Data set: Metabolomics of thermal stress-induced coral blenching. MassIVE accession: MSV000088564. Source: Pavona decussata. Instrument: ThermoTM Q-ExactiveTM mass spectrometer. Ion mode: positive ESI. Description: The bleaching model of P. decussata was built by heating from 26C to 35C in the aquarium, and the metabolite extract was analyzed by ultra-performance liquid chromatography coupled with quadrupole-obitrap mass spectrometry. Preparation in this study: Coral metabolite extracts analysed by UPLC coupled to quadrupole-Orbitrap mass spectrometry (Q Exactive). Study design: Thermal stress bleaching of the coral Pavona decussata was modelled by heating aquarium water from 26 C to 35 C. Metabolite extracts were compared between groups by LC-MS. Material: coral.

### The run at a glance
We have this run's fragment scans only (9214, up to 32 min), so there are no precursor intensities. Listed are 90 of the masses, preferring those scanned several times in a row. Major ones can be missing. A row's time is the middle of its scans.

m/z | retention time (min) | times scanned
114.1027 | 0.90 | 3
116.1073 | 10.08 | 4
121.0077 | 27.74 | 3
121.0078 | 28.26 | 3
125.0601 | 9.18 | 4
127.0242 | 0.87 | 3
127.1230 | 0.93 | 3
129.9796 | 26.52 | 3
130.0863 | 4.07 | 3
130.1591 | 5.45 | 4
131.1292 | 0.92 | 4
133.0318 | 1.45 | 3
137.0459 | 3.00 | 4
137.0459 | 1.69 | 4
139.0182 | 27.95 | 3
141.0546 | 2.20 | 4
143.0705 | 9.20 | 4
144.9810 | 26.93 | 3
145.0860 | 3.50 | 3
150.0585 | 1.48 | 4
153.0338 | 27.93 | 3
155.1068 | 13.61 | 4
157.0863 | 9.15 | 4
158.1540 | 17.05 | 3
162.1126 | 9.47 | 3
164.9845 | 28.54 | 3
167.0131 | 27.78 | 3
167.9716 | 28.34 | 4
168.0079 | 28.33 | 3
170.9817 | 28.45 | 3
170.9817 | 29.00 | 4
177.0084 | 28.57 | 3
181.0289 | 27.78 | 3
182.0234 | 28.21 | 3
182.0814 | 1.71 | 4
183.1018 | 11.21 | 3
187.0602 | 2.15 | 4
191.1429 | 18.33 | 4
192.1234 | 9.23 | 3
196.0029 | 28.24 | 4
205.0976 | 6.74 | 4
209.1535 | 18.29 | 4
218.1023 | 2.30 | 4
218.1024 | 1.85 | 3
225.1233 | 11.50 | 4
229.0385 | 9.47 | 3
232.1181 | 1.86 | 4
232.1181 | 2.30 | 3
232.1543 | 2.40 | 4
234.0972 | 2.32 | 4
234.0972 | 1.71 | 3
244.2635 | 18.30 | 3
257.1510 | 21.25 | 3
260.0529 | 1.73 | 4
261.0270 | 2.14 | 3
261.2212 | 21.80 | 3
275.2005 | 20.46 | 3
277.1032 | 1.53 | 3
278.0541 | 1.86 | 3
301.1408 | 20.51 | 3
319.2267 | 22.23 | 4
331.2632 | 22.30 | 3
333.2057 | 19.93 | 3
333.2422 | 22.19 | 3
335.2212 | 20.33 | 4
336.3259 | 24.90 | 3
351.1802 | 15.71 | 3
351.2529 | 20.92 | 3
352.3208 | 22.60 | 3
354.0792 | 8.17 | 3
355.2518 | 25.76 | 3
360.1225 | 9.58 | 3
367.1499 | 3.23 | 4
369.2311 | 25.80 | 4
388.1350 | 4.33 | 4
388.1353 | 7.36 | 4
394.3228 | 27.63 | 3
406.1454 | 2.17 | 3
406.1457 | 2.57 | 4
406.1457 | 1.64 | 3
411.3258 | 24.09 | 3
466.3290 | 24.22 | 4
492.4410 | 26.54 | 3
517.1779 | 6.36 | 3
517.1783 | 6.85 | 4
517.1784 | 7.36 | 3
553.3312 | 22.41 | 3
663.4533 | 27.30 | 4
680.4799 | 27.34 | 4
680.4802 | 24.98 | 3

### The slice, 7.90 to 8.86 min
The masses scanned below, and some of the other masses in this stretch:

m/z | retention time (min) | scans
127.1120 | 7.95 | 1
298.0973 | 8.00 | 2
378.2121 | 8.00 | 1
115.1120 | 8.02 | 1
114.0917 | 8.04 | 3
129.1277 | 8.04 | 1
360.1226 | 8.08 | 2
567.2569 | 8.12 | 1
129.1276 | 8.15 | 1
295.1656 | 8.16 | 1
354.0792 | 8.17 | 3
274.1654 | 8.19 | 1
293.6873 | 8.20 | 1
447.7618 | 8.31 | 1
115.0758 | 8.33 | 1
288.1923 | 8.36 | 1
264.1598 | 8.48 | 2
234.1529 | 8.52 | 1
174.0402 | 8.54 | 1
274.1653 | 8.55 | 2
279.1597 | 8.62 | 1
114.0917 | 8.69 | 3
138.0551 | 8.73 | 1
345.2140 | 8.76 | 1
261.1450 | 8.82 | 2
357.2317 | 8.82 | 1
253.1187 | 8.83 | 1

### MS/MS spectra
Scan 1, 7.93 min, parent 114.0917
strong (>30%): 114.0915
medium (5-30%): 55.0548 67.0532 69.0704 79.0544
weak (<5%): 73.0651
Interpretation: The ion is C6H12NO+. Confidence 1.00.
Fragment ions: m/z 55.0548 C4H7+ (loss of C2H5NO) | m/z 69.0704 C5H9+ (loss of CH3NO) | m/z 73.0651 C4H9O+ (loss of C2H3N) | m/z 79.0544 C6H7+ (loss of H2O + NH3) | m/z 114.0915 precursor

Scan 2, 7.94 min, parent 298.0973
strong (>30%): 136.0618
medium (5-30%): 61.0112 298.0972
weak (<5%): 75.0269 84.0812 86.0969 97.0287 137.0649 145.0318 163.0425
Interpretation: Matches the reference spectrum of 5'-methylthioadenosine. Formula C11H15N5O3S, ion [M+H]+, structure CSCC1OC(n2cnc3c(N)ncnc32)C(O)C1O. Belongs to Nucleosides, nucleotides, and analogues / 5-deoxyribonucleosides.
Fragment ions: m/z 61.0112 C2H5S+ | m/z 75.0269 C3H7S+ | m/z 97.0287 C5H5O2+ | m/z 136.0618 C5H6N5+ protonated adenine | m/z 145.0318 C6H9O2S+ (loss of C5H7N5O) | m/z 163.0425 C6H11O3S+ from *C1OC(CSC)C(O)C1O | m/z 298.0972 precursor

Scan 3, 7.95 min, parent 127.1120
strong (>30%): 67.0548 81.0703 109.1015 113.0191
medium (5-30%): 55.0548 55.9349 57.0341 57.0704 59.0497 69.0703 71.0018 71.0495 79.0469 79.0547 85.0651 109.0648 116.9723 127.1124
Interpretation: The ion is C8H15O+. Confidence 0.99.
Fragment ions: m/z 55.0548 C4H7+ (loss of C4H8O) | m/z 57.0341 C3H5O+ (loss of C5H10) | m/z 57.0704 C4H9+ (loss of C4H6O) | m/z 59.0497 C3H7O+ (loss of C5H8) | m/z 67.0548 C5H7+ (loss of C3H8O) | m/z 69.0703 C5H9+ (loss of C3H6O) | m/z 71.0495 C4H7O+ (loss of C4H8) | m/z 79.0547 C6H7+ | m/z 81.0703 C6H9+ (loss of C2H6O) | m/z 85.0651 C5H9O+ (loss of C3H6) | m/z 109.1015 C8H13+ (loss of H2O) | m/z 127.1124 precursor

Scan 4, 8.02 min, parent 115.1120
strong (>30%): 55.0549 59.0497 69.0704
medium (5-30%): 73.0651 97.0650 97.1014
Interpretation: C7H15O+; most likely C7H14O as [M+H]+. No structure assigned. Confidence 0.91. Likely class: Organooxygen compounds.
Fragment ions: m/z 55.0549 C4H7+ (loss of C3H8O) | m/z 59.0497 C3H7O+ (loss of C4H8) | m/z 69.0704 C5H9+ (loss of C2H6O) | m/z 73.0651 C4H9O+ (loss of C3H6) | m/z 97.1014 C7H13+ (loss of H2O)

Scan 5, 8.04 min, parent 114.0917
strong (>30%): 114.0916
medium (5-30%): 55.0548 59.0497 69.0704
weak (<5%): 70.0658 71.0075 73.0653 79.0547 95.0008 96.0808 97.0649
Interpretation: The ion is C6H12NO+. Confidence 1.00.
Fragment ions: m/z 55.0548 C4H7+ (loss of C2H5NO) | m/z 59.0497 C3H7O+ (loss of C3H5N) | m/z 69.0704 C5H9+ (loss of CH3NO) | m/z 70.0658 C4H8N+ (loss of C2H4O) | m/z 73.0653 C4H9O+ (loss of C2H3N) | m/z 79.0547 C6H7+ (loss of H2O + NH3) | m/z 96.0808 C6H10N+ (loss of H2O) | m/z 97.0649 C6H9O+ (loss of NH3) | m/z 114.0916 precursor

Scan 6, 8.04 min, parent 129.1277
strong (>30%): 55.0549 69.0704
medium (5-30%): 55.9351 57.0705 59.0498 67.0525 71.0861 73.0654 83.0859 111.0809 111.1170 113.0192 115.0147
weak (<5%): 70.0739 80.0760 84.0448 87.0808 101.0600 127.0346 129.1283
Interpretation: C8H17O+; most likely C8H16O as [M+H]+. No structure assigned. Confidence 0.97.
Fragment ions: m/z 55.0549 C4H7+ (loss of C4H10O) | m/z 57.0705 C4H9+ (loss of C4H8O) | m/z 59.0498 C3H7O+ (loss of C5H10) | m/z 69.0704 C5H9+ (loss of C3H8O) | m/z 71.0861 C5H11+ (loss of C3H6O) | m/z 73.0654 C4H9O+ (loss of C4H8) | m/z 83.0859 C6H11+ (loss of C2H6O) | m/z 111.1170 C8H15+ (loss of H2O) | m/z 129.1283 precursor
Chance of each structure for C8H16O [M+H]+: 1-Octen-3-ol, C=CC(O)CCCCC: 0.09 | 2,5-dimethylhexanal, CC(C)CCC(C)C=O: 0.04 | 2-methylheptanal, CCCCCC(C)C=O: 0.03 | none of these: 0.84

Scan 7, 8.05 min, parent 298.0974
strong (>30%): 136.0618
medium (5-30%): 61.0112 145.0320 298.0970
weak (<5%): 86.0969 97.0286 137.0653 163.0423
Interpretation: Putatively 5'-methylthioadenosine (C11H15N5O3S, [M+H]+): CSCC1OC(n2cnc3c(N)ncnc32)C(O)C1O. Class: Nucleosides, nucleotides, and analogues > 5-deoxyribonucleosides.
Fragment ions: m/z 61.0112 C2H5S+ | m/z 97.0286 C5H5O2+ | m/z 136.0618 C5H6N5+ protonated adenine | m/z 145.0320 C6H9O2S+ (loss of C5H7N5O) | m/z 163.0423 C6H11O3S+ from *C1OC(CSC)C(O)C1O | m/z 298.0970 precursor

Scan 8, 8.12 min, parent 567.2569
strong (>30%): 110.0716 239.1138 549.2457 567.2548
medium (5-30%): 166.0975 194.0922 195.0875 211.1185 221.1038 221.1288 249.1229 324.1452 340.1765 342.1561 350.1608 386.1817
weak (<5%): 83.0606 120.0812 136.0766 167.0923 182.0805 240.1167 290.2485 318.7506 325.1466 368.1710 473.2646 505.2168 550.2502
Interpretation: C28H35N6O7+; most likely C28H34N6O7 as [M+H]+. No structure assigned. Confidence 1.00. Likely class: Polypeptides.
Fragment ions: m/z 110.0716 C5H8N3+ | m/z 120.0812 C8H10N+ | m/z 166.0975 C8H12N3O+ | m/z 194.0922 C9H12N3O2+ | m/z 221.1038 C10H13N4O2+ | m/z 221.1288 C12H17N2O2+ | m/z 386.1817 C19H24N5O4+ (loss of C9H11NO3) | m/z 549.2457 C28H33N6O6+ (loss of H2O) | m/z 567.2548 precursor
Chance of each structure for C28H34N6O7 [M+H]+: CC(O)C(NC(=O)C(N)Cc1cnc[nH]1)C(=O)NC(Cc1ccccc1)C(=O)NC(Cc1ccc(O)cc1)C(=O)O (in silico): 0.19 | none of these: 0.81

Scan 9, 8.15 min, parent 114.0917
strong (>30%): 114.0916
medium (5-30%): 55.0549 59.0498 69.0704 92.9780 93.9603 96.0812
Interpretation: C6H12NO+; most likely C6H11NO as [M+H]+. No structure assigned. Confidence 0.94.
Fragment ions: m/z 55.0549 C4H7+ (loss of C2H5NO) | m/z 59.0498 C3H7O+ (loss of C3H5N) | m/z 69.0704 C5H9+ (loss of CH3NO) | m/z 96.0812 C6H10N+ (loss of H2O) | m/z 114.0916 precursor
Chance of each structure for C6H11NO [M+H]+: Caprolactam, OC1=NCCCCC1: 0.17 | 3-hydroxy-2,3-dimethylbutanenitrile, CC(C#N)C(C)(C)O: 0.04 | none of these: 0.79

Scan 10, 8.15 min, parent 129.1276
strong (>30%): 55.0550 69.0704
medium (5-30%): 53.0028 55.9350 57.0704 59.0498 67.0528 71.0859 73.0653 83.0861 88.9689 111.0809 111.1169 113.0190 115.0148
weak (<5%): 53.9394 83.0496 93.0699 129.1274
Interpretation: C8H17O+; most likely C8H16O as [M+H]+. No structure assigned. Confidence 0.97.
Fragment ions: m/z 55.0550 C4H7+ (loss of C4H10O) | m/z 57.0704 C4H9+ (loss of C4H8O) | m/z 59.0498 C3H7O+ (loss of C5H10) | m/z 69.0704 C5H9+ (loss of C3H8O) | m/z 71.0859 C5H11+ (loss of C3H6O) | m/z 73.0653 C4H9O+ (loss of C4H8) | m/z 83.0861 C6H11+ (loss of C2H6O) | m/z 111.1169 C8H15+ (loss of H2O) | m/z 129.1274 precursor
Chance of each structure for C8H16O [M+H]+: 1-Octen-3-ol, C=CC(O)CCCCC: 0.09 | 2,5-dimethylhexanal, CC(C)CCC(C)C=O: 0.04 | 2-methylheptanal, CCCCCC(C)C=O: 0.03 | none of these: 0.84

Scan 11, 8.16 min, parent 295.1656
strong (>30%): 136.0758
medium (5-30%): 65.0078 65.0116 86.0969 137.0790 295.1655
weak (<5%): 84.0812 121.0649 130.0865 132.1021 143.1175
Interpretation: H-Tyr-Ile-OH, CCC(C)C(NC(=O)C(N)Cc1ccc(O)cc1)C(=O)O or a close isomer (C15H22N2O4, [M+H]+). Confidence 0.90. Likely class: Carboxylic acids and derivatives.
Fragment ions: m/z 86.0969 C5H12N+ | m/z 136.0758 C8H10NO+ (loss of C7H13NO3) | m/z 295.1655 precursor
Chance of each structure for C15H22N2O4 [M+H]+: H-Tyr-Ile-OH, CCC(C)C(NC(=O)C(N)Cc1ccc(O)cc1)C(=O)O: 0.16 | H-Tyr-Leu-OH, CC(C)CC(NC(=O)C(N)Cc1ccc(O)cc1)C(=O)O: 0.09 | none of these: 0.75

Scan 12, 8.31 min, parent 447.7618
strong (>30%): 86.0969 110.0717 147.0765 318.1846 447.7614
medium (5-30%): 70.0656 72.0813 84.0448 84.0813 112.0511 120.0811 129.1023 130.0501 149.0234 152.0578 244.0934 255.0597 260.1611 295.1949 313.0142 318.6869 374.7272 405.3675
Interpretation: Small ions: 147.0765 C5H11N2O3+, 130.0501 C5H8NO3+, 129.1023 C6H13N2O+, 120.0811 C8H10N+, 112.0511 C4H6N3O+, 110.0717 C5H8N3+, 86.0969 C5H12N+, 84.0813 C5H10N+, 84.0448 C4H6NO+, 72.0813 C4H10N+, 70.0656 C4H8N+. Often a marker: 110.0717 (histidine immonium), 86.0969 (leucine or isoleucine immonium), 70.0656 (proline immonium); isomers are possible.

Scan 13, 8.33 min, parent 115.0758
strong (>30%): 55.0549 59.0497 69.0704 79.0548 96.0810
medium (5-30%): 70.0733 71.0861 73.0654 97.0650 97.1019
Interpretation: C6H11O2+; most likely C6H10O2 as [M+H]+. No structure assigned. Confidence 0.94.
Fragment ions: m/z 55.0549 C4H7+ (loss of C2H4O2) | m/z 59.0497 C3H7O+ (loss of C3H4O) | m/z 69.0704 C5H9+ (loss of CH2O2) | m/z 71.0861 C5H11+ (loss of CO2) | m/z 73.0654 C4H9O+ (loss of C2H2O) | m/z 79.0548 C6H7+ (loss of 2 H2O) | m/z 97.0650 C6H9O+ (loss of H2O)

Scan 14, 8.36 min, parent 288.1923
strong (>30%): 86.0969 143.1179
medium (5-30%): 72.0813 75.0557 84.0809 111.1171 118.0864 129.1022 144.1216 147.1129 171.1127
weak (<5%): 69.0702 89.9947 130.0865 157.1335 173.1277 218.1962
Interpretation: C13H26N3O4+; most likely C13H25N3O4 as [M+H]+. No structure assigned. Confidence 0.98.
Fragment ions: m/z 72.0813 C4H10N+ | m/z 75.0557 C2H7N2O+ | m/z 84.0809 C5H10N+ | m/z 86.0969 C5H12N+ | m/z 111.1171 C8H15+ (loss of C5H11N3O4) | m/z 118.0864 C5H12NO2+ (loss of C8H14N2O2) | m/z 129.1022 C6H13N2O+ (loss of C7H13NO3) | m/z 130.0865 C6H12NO2+ (loss of C7H14N2O2) | m/z 143.1179 C7H15N2O+ (loss of C6H11NO3) | m/z 147.1129 C6H15N2O2+ (loss of C7H11NO2) | m/z 171.1127 C8H15N2O2+ (loss of C5H11NO2)
Chance of each structure for C13H25N3O4 [M+H]+: Gly-Ile-Val, CCC(C)C(NC(=O)CN)C(=O)NC(C(=O)O)C(C)C: 0.23 | Gly-Leu-Val, CC(C)CC(NC(=O)CN)C(=O)NC(C(=O)O)C(C)C: 0.07 | none of these: 0.70

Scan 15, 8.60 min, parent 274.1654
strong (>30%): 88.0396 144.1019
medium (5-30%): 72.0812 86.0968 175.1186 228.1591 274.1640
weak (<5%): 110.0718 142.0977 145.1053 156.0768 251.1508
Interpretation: Best ion formula, uncertain: C13H24NO5+. Confidence 0.50.
Fragment ions: m/z 72.0812 C4H10N+ | m/z 86.0968 C5H12N+ (loss of C8H12O5) | m/z 88.0396 C3H6NO2+ (loss of C10H18O3) | m/z 144.1019 C7H14NO2+ (loss of C6H10O3) | m/z 228.1591 C12H22NO3+ (loss of CH2O2) | m/z 274.1640 precursor

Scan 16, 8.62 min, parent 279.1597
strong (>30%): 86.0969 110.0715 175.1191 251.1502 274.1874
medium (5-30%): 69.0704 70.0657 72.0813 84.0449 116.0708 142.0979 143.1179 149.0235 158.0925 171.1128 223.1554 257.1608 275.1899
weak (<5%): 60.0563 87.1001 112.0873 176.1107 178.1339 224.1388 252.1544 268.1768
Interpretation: Small ions: 158.0925 C6H12N3O2+, 143.1179 C7H15N2O+, 142.0979 C6H12N3O+, 116.0708 C5H10NO2+, 110.0715 C5H8N3+, 86.0969 C5H12N+, 84.0449 C4H6NO+, 72.0813 C4H10N+, 70.0657 C4H8N+, 69.0704 C5H9+. Often a marker: 110.0715 (histidine immonium), 86.0969 (leucine or isoleucine immonium), 84.0449 (glutamate or glutamine fragment); isomers are possible.

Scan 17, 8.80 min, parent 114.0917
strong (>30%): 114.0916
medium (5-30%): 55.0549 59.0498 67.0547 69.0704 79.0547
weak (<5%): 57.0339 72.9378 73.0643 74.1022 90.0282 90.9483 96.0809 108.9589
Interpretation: C6H12NO+; most likely C6H11NO as [M+H]+. No structure assigned. Confidence 0.82.
Fragment ions: m/z 55.0549 C4H7+ (loss of C2H5NO) | m/z 57.0339 C3H5O+ (loss of C3H7N) | m/z 59.0498 C3H7O+ (loss of C3H5N) | m/z 67.0547 C5H7+ (loss of CH5NO) | m/z 69.0704 C5H9+ (loss of CH3NO) | m/z 73.0643 C4H9O+ (loss of C2H3N) | m/z 79.0547 C6H7+ (loss of H2O + NH3) | m/z 96.0809 C6H10N+ (loss of H2O) | m/z 114.0916 precursor
Chance of each structure for C6H11NO [M+H]+: Caprolactam, OC1=NCCCCC1: 0.09 | Cyclohexanone oxime, ON=C1CCCCC1: 0.04 | none of these: 0.87

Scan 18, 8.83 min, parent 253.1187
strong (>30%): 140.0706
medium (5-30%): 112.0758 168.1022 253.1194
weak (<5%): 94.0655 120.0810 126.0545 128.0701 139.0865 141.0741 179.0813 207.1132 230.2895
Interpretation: The ion is C12H17N2O4+. Confidence 0.92.
Fragment ions: m/z 112.0758 C6H10NO+ (loss of C6H7NO3) | m/z 140.0706 C7H10NO2+ (loss of C5H7NO2) | m/z 168.1022 C9H14NO2+ (loss of C3H3NO2) | m/z 179.0813 C9H11N2O2+ (loss of C3H6O2) | m/z 253.1194 precursor

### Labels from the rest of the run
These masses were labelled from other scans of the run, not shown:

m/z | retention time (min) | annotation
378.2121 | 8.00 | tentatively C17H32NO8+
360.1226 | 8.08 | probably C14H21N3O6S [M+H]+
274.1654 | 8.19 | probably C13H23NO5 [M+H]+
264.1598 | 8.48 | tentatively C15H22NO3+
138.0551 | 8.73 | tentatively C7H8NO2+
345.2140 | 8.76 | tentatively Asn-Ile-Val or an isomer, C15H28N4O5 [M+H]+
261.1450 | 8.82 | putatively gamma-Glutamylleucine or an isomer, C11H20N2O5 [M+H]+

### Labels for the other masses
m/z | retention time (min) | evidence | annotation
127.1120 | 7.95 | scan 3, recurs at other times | C8H15O+ (perhaps background, or a peak's tail)
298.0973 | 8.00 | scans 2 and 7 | putatively 5'-methylthioadenosine, C11H15N5O3S [M+H]+
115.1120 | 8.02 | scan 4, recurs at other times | probably C7H14O [M+H]+ (perhaps background, or a peak's tail)
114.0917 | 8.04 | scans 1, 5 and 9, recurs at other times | probably C6H11NO [M+H]+ (perhaps background, or a peak's tail)
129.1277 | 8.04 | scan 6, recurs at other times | probably C8H16O [M+H]+ (perhaps background, or a peak's tail)
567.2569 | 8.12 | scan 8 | probably C28H34N6O7 [M+H]+
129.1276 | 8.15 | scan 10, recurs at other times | probably C8H16O [M+H]+ (perhaps background, or a peak's tail)
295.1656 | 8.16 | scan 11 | H-Tyr-Ile-OH or an isomer, C15H22N2O4 [M+H]+
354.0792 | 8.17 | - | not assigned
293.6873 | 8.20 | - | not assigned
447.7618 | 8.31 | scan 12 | not assigned
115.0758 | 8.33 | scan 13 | probably C6H10O2 [M+H]+
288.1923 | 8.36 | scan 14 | probably C13H25N3O4 [M+H]+
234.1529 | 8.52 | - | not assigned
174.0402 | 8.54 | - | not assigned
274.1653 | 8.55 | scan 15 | tentatively C13H24NO5+
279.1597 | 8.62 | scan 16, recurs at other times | not assigned (perhaps background, or a peak's tail)
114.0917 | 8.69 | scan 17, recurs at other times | probably C6H11NO [M+H]+ (perhaps background, or a peak's tail)
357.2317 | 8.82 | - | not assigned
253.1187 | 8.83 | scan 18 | C12H17N2O4+